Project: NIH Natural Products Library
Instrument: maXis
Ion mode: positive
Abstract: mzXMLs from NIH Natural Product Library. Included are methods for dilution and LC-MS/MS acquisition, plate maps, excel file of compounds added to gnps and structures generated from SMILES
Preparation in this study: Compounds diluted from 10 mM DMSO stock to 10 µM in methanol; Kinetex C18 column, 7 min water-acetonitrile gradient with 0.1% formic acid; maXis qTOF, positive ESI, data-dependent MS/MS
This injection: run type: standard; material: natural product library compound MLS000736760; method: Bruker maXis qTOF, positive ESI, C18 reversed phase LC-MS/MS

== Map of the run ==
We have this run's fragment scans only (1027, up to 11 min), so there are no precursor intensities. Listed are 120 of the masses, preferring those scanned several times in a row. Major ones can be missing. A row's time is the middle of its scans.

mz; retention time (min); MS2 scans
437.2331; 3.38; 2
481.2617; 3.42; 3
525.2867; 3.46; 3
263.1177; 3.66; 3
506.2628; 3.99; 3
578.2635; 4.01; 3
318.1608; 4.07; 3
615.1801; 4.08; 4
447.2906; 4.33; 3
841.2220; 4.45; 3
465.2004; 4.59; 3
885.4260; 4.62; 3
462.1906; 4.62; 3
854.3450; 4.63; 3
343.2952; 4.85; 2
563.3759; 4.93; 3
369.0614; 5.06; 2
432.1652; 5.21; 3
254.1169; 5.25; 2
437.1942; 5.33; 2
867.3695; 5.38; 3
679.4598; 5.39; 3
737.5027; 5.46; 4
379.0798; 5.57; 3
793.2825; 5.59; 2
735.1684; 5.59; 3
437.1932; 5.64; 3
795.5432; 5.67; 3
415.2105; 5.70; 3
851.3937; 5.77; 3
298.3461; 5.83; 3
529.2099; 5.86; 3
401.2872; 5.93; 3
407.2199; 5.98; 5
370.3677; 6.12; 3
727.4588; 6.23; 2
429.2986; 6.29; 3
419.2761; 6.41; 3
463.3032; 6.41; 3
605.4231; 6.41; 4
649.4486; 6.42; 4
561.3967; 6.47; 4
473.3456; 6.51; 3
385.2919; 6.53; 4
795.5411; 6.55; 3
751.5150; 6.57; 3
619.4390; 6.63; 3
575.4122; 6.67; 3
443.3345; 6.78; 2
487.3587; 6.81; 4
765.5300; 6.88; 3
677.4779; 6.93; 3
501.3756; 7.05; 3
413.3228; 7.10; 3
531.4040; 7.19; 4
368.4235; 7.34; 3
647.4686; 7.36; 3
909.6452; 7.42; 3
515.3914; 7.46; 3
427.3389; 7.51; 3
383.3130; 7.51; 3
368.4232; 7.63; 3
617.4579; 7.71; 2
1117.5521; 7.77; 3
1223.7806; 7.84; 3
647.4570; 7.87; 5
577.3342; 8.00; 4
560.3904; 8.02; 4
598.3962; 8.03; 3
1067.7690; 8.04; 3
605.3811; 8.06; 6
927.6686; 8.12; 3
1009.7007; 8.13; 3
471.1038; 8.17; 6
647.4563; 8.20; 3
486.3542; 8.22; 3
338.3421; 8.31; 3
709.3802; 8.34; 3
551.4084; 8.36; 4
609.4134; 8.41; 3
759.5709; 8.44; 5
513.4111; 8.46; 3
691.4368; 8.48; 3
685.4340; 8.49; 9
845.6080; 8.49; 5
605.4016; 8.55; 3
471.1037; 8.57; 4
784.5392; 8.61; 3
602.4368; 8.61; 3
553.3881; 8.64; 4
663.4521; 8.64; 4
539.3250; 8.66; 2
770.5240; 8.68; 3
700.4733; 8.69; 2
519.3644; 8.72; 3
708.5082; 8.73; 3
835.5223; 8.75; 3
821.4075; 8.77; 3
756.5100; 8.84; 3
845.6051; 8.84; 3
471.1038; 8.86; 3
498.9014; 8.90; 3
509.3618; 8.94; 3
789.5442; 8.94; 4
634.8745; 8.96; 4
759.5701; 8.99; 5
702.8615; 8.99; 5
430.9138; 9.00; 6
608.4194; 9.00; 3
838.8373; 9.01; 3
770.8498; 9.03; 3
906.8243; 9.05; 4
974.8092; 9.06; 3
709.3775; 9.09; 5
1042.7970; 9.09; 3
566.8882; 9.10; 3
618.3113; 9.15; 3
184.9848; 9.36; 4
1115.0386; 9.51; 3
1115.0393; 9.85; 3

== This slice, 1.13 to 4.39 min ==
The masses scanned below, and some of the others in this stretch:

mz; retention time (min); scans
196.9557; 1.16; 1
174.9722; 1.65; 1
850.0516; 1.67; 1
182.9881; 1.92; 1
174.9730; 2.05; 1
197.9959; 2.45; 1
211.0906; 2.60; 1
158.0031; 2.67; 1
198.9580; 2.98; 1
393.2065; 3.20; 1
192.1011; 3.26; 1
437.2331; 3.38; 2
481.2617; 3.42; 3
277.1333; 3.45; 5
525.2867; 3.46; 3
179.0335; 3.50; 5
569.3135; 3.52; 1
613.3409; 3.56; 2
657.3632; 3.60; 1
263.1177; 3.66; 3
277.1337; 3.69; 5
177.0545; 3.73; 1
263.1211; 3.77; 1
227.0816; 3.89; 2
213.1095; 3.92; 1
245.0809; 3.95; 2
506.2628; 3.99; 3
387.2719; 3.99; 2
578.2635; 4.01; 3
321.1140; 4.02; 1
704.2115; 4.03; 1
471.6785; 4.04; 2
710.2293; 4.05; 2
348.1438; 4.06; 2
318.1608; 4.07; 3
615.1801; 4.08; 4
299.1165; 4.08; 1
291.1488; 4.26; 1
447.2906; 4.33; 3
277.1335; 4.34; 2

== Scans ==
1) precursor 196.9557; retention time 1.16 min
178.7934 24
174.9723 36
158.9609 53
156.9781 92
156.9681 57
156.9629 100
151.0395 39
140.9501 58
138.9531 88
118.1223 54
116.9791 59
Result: Ion formula probably C2H6NaO5S2+. Another ion of the same compound would help confirm this. Much of the strong signal is not assigned to this ion.

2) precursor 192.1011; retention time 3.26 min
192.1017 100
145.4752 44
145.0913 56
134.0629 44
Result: Ion formula probably C11H14NO2+. A better scan would help confirm this. Much of the strong signal is not assigned to this ion.

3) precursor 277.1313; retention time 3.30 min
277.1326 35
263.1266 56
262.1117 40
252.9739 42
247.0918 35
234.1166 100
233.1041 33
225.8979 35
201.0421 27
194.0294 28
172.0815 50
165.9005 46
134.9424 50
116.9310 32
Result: Ion formula probably C18H17N2O+. A better scan would help confirm this. Much of the strong signal is not assigned to this ion.

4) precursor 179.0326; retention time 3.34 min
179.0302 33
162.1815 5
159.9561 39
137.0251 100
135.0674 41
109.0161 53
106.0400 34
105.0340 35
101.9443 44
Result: The ion is C9H7O4+. A better scan would help confirm this.

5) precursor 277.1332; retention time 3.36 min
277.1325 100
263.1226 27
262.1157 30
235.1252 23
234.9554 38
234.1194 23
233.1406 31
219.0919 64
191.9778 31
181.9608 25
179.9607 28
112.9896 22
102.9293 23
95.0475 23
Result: Ion formula probably C18H17N2O+. Much of the strong signal is not assigned to this ion.

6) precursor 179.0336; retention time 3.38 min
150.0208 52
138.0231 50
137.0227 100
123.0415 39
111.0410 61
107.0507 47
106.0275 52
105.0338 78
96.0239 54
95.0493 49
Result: C9H7O4+; most likely C9H6O4 as [M+H]+. No structure assigned.

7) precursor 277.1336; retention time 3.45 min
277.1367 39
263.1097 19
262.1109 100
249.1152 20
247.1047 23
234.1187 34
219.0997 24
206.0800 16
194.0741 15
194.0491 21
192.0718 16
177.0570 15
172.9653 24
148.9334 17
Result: Ion formula probably C18H17N2O+. Much of the strong signal is not assigned to this ion.

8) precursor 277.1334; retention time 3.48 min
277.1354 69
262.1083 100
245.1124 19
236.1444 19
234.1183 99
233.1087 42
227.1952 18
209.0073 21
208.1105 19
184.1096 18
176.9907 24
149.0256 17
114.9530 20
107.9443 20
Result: The ion is C18H17N2O+.

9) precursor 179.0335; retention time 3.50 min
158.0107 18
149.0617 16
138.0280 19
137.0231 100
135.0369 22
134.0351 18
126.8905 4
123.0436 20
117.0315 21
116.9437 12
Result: C9H7O4+; most likely C9H6O4 as [M+H]+. No structure assigned.
Peaks: 137.0231: C7H5O3+ | 123.0436: C7H7O2+
Structure candidates for C9H6O4 [M+H]+, most likely first: 2,6-dioxabicyclo[5.2.2]undeca-1(9),7,10-triene-3,5-dione, O=C1CC(=O)Oc2ccc(cc2)O1 (26%) | 4,7-Dihydroxycoumarin, O=c1cc(O)c2ccc(O)cc2o1 (13%) | 10-oxatricyclo[5.2.1.02,6]dec-8-ene-3,4,5-trione, O=C1C(=O)C2C3C=CC(O3)C2C1=O (9%) | none of these (52%)

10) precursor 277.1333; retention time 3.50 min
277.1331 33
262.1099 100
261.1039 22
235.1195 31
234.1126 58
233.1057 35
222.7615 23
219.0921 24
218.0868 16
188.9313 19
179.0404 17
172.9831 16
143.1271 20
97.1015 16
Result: The ion is C18H17N2O+. Much of the strong signal is not assigned to this ion.

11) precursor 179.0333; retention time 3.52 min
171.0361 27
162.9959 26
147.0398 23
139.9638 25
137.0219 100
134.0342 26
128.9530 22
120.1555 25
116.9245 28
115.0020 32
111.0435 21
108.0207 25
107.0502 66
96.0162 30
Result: C9H7O4+; most likely C9H6O4 as [M+H]+. No structure assigned. Much of the strong signal is not assigned to this ion.

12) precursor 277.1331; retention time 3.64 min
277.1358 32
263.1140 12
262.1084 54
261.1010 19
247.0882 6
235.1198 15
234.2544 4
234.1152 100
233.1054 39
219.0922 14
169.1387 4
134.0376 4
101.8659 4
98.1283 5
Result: The ion is C18H17N2O+.
Peaks: 277.1358: C18H17N2O+ precursor | 261.1010: C17H13N2O+ | 247.0882: C16H11N2O+ | 233.1054: C16H13N2+ | 219.0922: C15H11N2+

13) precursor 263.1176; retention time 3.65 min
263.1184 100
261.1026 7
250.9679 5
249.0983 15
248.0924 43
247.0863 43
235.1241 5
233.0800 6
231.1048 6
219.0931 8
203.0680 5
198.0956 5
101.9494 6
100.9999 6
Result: C17H15N2O+; most likely C17H14N2O as [M+H]+. No structure assigned.

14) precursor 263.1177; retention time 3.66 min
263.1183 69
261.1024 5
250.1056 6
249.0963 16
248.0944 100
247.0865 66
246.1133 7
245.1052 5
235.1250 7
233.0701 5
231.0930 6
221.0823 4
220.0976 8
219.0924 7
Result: The ion is C17H15N2O+.
Peaks: 263.1183: C17H15N2O+ precursor | 247.0865: C16H11N2O+ | 245.1052: C17H13N2+ | 235.1250: C16H15N2+ | 233.0701: C15H9N2O+ | 231.0930: C16H11N2+ | 219.0924: C15H11N2+

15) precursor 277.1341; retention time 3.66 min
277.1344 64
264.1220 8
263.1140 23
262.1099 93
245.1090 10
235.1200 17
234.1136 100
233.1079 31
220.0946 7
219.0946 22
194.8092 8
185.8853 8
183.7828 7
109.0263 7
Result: The ion is C18H17N2O+. A better scan would help confirm this.
Peaks: 277.1344: C18H17N2O+ precursor | 245.1090: C17H13N2+ | 233.1079: C16H13N2+ | 219.0946: C15H11N2+

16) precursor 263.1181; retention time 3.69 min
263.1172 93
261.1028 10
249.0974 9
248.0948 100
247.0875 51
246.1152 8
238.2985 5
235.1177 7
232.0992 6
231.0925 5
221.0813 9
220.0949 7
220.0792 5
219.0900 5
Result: C17H15N2O+; most likely C17H14N2O as [M+H]+. No structure assigned. A better scan would help confirm this.
Peaks: 263.1172: C17H15N2O+ precursor | 247.0875: C16H11N2O+ | 231.0925: C16H11N2+ | 219.0900: C15H11N2+
Structure candidates for C17H14N2O [M+H]+, most likely first: 5,11-dimethyl-6H-pyrido[4,3-b]carbazol-9-ol, Cc1c2ccncc2c(C)c2c1[nH]c1ccc(O)cc12 (35%) | 5,11-dimethyl-6H-pyrido[4,3-b]carbazol-10-ol, Cc1c2ccncc2c(C)c2c1[nH]c1cccc(O)c12 (4%) | 5,11-dimethyl-6H-pyrido[3,4-h]carbazol-7-ol, Cc1c2ccncc2c(C)c2c1[nH]c1c(O)cccc12 (3%) | none of these (58%)

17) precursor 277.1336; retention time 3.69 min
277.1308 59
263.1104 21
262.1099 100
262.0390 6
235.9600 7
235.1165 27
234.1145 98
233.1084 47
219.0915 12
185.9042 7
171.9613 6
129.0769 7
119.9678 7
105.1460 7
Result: The ion is C18H17N2O+. A better scan would help confirm this.
Peaks: 233.1084: C16H13N2+ | 219.0915: C15H11N2+

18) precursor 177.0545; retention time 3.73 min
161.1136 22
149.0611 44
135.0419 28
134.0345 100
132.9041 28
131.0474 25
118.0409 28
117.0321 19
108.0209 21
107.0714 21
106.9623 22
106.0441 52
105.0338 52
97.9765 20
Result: C10H9O3+; most likely C10H8O3 as [M+H]+. No structure assigned. Much of the strong signal is not assigned to this ion.

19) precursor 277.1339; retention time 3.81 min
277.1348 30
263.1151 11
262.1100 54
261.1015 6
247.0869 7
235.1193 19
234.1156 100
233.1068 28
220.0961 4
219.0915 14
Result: The ion is C18H17N2O+.
Peaks: 277.1348: C18H17N2O+ precursor | 261.1015: C17H13N2O+ | 247.0869: C16H11N2O+ | 233.1068: C16H13N2+ | 219.0915: C15H11N2+

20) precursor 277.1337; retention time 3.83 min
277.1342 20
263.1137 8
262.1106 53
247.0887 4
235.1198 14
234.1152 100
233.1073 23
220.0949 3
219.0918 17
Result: The ion is C18H17N2O+.
Peaks: 277.1342: C18H17N2O+ precursor | 233.1073: C16H13N2+ | 219.0918: C15H11N2+

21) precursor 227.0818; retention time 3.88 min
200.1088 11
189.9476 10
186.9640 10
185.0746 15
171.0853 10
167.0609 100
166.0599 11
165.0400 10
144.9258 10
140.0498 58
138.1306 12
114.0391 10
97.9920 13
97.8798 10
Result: C13H11N2O2+; most likely C13H10N2O2 as [M+H]+. No structure assigned.
Peaks: 167.0609: C11H7N2+ | 140.0498: C10H6N+
Structure candidates for C13H10N2O2 [M+H]+, most likely first: methyl 9H-pyrido[3,4-b]indole-3-carboxylate, COC(=O)c1cc2c(cn1)[nH]c1ccccc12 (46%) | COC(=O)c1nccc2c1[nH]c1ccccc12 (12%) | none of these (42%)

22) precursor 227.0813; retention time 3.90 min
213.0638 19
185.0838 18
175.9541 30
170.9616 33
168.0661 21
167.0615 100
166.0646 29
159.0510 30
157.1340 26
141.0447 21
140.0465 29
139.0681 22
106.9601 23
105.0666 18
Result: C13H11N2O2+; most likely C13H10N2O2 as [M+H]+. No structure assigned. Much of the strong signal is not assigned to this ion.

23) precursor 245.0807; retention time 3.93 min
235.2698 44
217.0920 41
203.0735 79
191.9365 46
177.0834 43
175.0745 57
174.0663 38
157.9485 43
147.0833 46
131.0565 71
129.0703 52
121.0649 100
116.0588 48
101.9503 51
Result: Ion formula probably C14H13O4+. Much of the strong signal is not assigned to this ion.

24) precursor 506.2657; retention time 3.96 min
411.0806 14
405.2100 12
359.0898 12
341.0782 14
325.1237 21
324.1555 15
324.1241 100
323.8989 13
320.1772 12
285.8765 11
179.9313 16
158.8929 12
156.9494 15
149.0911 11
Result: By mass alone: 149.0911 C5H13N2O3+.

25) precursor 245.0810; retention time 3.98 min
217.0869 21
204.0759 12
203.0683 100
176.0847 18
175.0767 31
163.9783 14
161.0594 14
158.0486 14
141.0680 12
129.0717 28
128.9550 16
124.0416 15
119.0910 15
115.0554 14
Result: C14H13O4+; most likely C14H12O4 as [M+H]+. No structure assigned.

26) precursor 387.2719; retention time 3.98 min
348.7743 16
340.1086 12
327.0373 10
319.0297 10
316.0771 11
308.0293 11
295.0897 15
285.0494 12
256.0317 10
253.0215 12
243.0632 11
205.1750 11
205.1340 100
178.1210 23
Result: The ion is C20H36N4NaO2+. A better scan would help confirm this. Much of the strong signal is not assigned to this ion.

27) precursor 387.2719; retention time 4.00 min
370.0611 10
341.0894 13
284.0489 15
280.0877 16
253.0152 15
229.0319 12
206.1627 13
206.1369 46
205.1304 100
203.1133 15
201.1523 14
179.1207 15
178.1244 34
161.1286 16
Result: The ion is C20H36N4NaO2+. A better scan would help confirm this.
Peaks: 206.1627: C10H21N3Na+ | 205.1304: C10H18N2NaO+ | 178.1244: C11H16NO+

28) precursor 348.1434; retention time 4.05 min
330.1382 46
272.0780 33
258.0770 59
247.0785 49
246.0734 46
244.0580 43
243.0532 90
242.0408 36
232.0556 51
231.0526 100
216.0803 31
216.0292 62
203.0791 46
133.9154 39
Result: Tentatively Evoxine, COc1c2ccoc2nc2c(OC)c(OCC(O)C(C)(C)O)ccc12 (C18H21NO6, [M+H]+).
Peaks: 330.1382: C18H20NO5+ | 258.0770: C14H12NO4+ | 247.0785: C17H11O2+ | 216.0803: C16H10N+ | 216.0292: C11H6NO4+
Structure candidates for C18H21NO6 [M+H]+, most likely first: Evoxine, COc1c2ccoc2nc2c(OC)c(OCC(O)C(C)(C)O)ccc12 (57%) | COc1ccc2c(OCC(O)C(C)(C)O)c3ccoc3nc2c1OC (8%) | COc1ccc(OCC(O)C(C)(C)O)c2nc3occc3c(OC)c12 (8%) | COc1cc2nc3occc3c(OC)c2cc1OCC(O)C(C)(C)O (6%) | none of these (21%)

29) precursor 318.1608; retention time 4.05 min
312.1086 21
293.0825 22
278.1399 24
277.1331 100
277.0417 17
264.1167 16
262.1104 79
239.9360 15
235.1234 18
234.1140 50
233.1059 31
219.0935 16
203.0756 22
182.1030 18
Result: Formula candidates: C20H20N3O+ 0.16.

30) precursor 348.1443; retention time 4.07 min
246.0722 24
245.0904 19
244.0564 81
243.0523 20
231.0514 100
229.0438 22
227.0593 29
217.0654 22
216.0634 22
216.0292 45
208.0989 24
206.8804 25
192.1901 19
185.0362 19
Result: Tentatively Evoxine, COc1c2ccoc2nc2c(OC)c(OCC(O)C(C)(C)O)ccc12 (C18H21NO6, [M+H]+).

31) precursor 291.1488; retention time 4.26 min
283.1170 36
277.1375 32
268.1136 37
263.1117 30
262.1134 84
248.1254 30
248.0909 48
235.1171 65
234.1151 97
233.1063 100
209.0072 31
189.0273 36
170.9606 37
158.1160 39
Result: C19H19N2O+; most likely C19H18N2O as [M+H]+. No structure assigned. Much of the strong signal is not assigned to this ion.

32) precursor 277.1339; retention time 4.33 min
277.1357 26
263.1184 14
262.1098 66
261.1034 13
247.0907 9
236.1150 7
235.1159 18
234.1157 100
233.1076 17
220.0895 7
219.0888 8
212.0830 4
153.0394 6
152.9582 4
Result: The ion is C18H17N2O+.
Peaks: 277.1357: C18H17N2O+ precursor | 263.1184: C17H15N2O+ | 261.1034: C17H13N2O+ | 233.1076: C16H13N2+

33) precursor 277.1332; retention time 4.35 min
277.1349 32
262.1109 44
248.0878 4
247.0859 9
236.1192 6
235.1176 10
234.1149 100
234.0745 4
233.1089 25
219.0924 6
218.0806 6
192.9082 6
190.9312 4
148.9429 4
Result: The ion is C18H17N2O+.
Peaks: 277.1349: C18H17N2O+ precursor | 247.0859: C16H11N2O+ | 233.1089: C16H13N2+ | 219.0924: C15H11N2+

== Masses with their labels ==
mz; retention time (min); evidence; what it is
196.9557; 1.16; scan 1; tentatively C2H6NaO5S2+ (the spectrum may be mixed)
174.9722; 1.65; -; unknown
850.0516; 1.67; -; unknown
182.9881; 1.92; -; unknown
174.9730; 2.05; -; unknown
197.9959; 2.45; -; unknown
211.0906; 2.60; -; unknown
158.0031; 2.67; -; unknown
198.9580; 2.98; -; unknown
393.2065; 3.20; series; probably a PEG-type polymer or detergent, in a series 44.026 Da apart in neutral mass
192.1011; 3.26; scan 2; tentatively C11H14NO2+ (the spectrum may be mixed)
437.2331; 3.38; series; probably a PEG-type polymer or detergent, in a series 44.026 Da apart in neutral mass
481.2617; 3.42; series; probably a PEG-type polymer or detergent, in a series 44.026 Da apart in neutral mass
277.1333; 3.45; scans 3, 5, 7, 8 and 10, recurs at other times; tentatively C18H17N2O+ (the spectrum may be mixed) (perhaps background, or a peak's tail)
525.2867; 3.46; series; probably a PEG-type polymer or detergent, in a series 44.026 Da apart in neutral mass
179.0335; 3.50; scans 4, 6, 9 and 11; probably C9H6O4 [M+H]+
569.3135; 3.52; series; probably a PEG-type polymer or detergent, in a series 44.026 Da apart in neutral mass
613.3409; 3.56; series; probably a PEG-type polymer or detergent, in a series 44.026 Da apart in neutral mass
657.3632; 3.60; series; probably a PEG-type polymer or detergent, in a series 44.026 Da apart in neutral mass
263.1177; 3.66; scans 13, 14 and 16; probably C17H14N2O [M+H]+
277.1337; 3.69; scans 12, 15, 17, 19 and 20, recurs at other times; C18H17N2O+ (perhaps background, or a peak's tail)
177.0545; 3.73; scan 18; probably C10H8O3 [M+H]+ (the spectrum may be mixed)
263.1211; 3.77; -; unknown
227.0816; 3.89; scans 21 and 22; probably C13H10N2O2 [M+H]+
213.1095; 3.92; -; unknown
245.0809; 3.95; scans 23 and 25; probably C14H12O4 [M+H]+
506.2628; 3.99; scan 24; unknown
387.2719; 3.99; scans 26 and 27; probably C20H36N4NaO2+ (the spectrum may be mixed)
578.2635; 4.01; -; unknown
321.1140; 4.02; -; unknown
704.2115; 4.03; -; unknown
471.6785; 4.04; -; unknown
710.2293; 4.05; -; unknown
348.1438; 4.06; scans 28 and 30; tentatively Evoxine, C18H21NO6 [M+H]+
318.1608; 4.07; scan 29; unknown
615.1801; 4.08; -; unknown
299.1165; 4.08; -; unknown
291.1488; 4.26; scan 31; probably C19H18N2O [M+H]+ (the spectrum may be mixed)
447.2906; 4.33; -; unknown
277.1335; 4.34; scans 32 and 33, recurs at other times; C18H17N2O+ (perhaps background, or a peak's tail)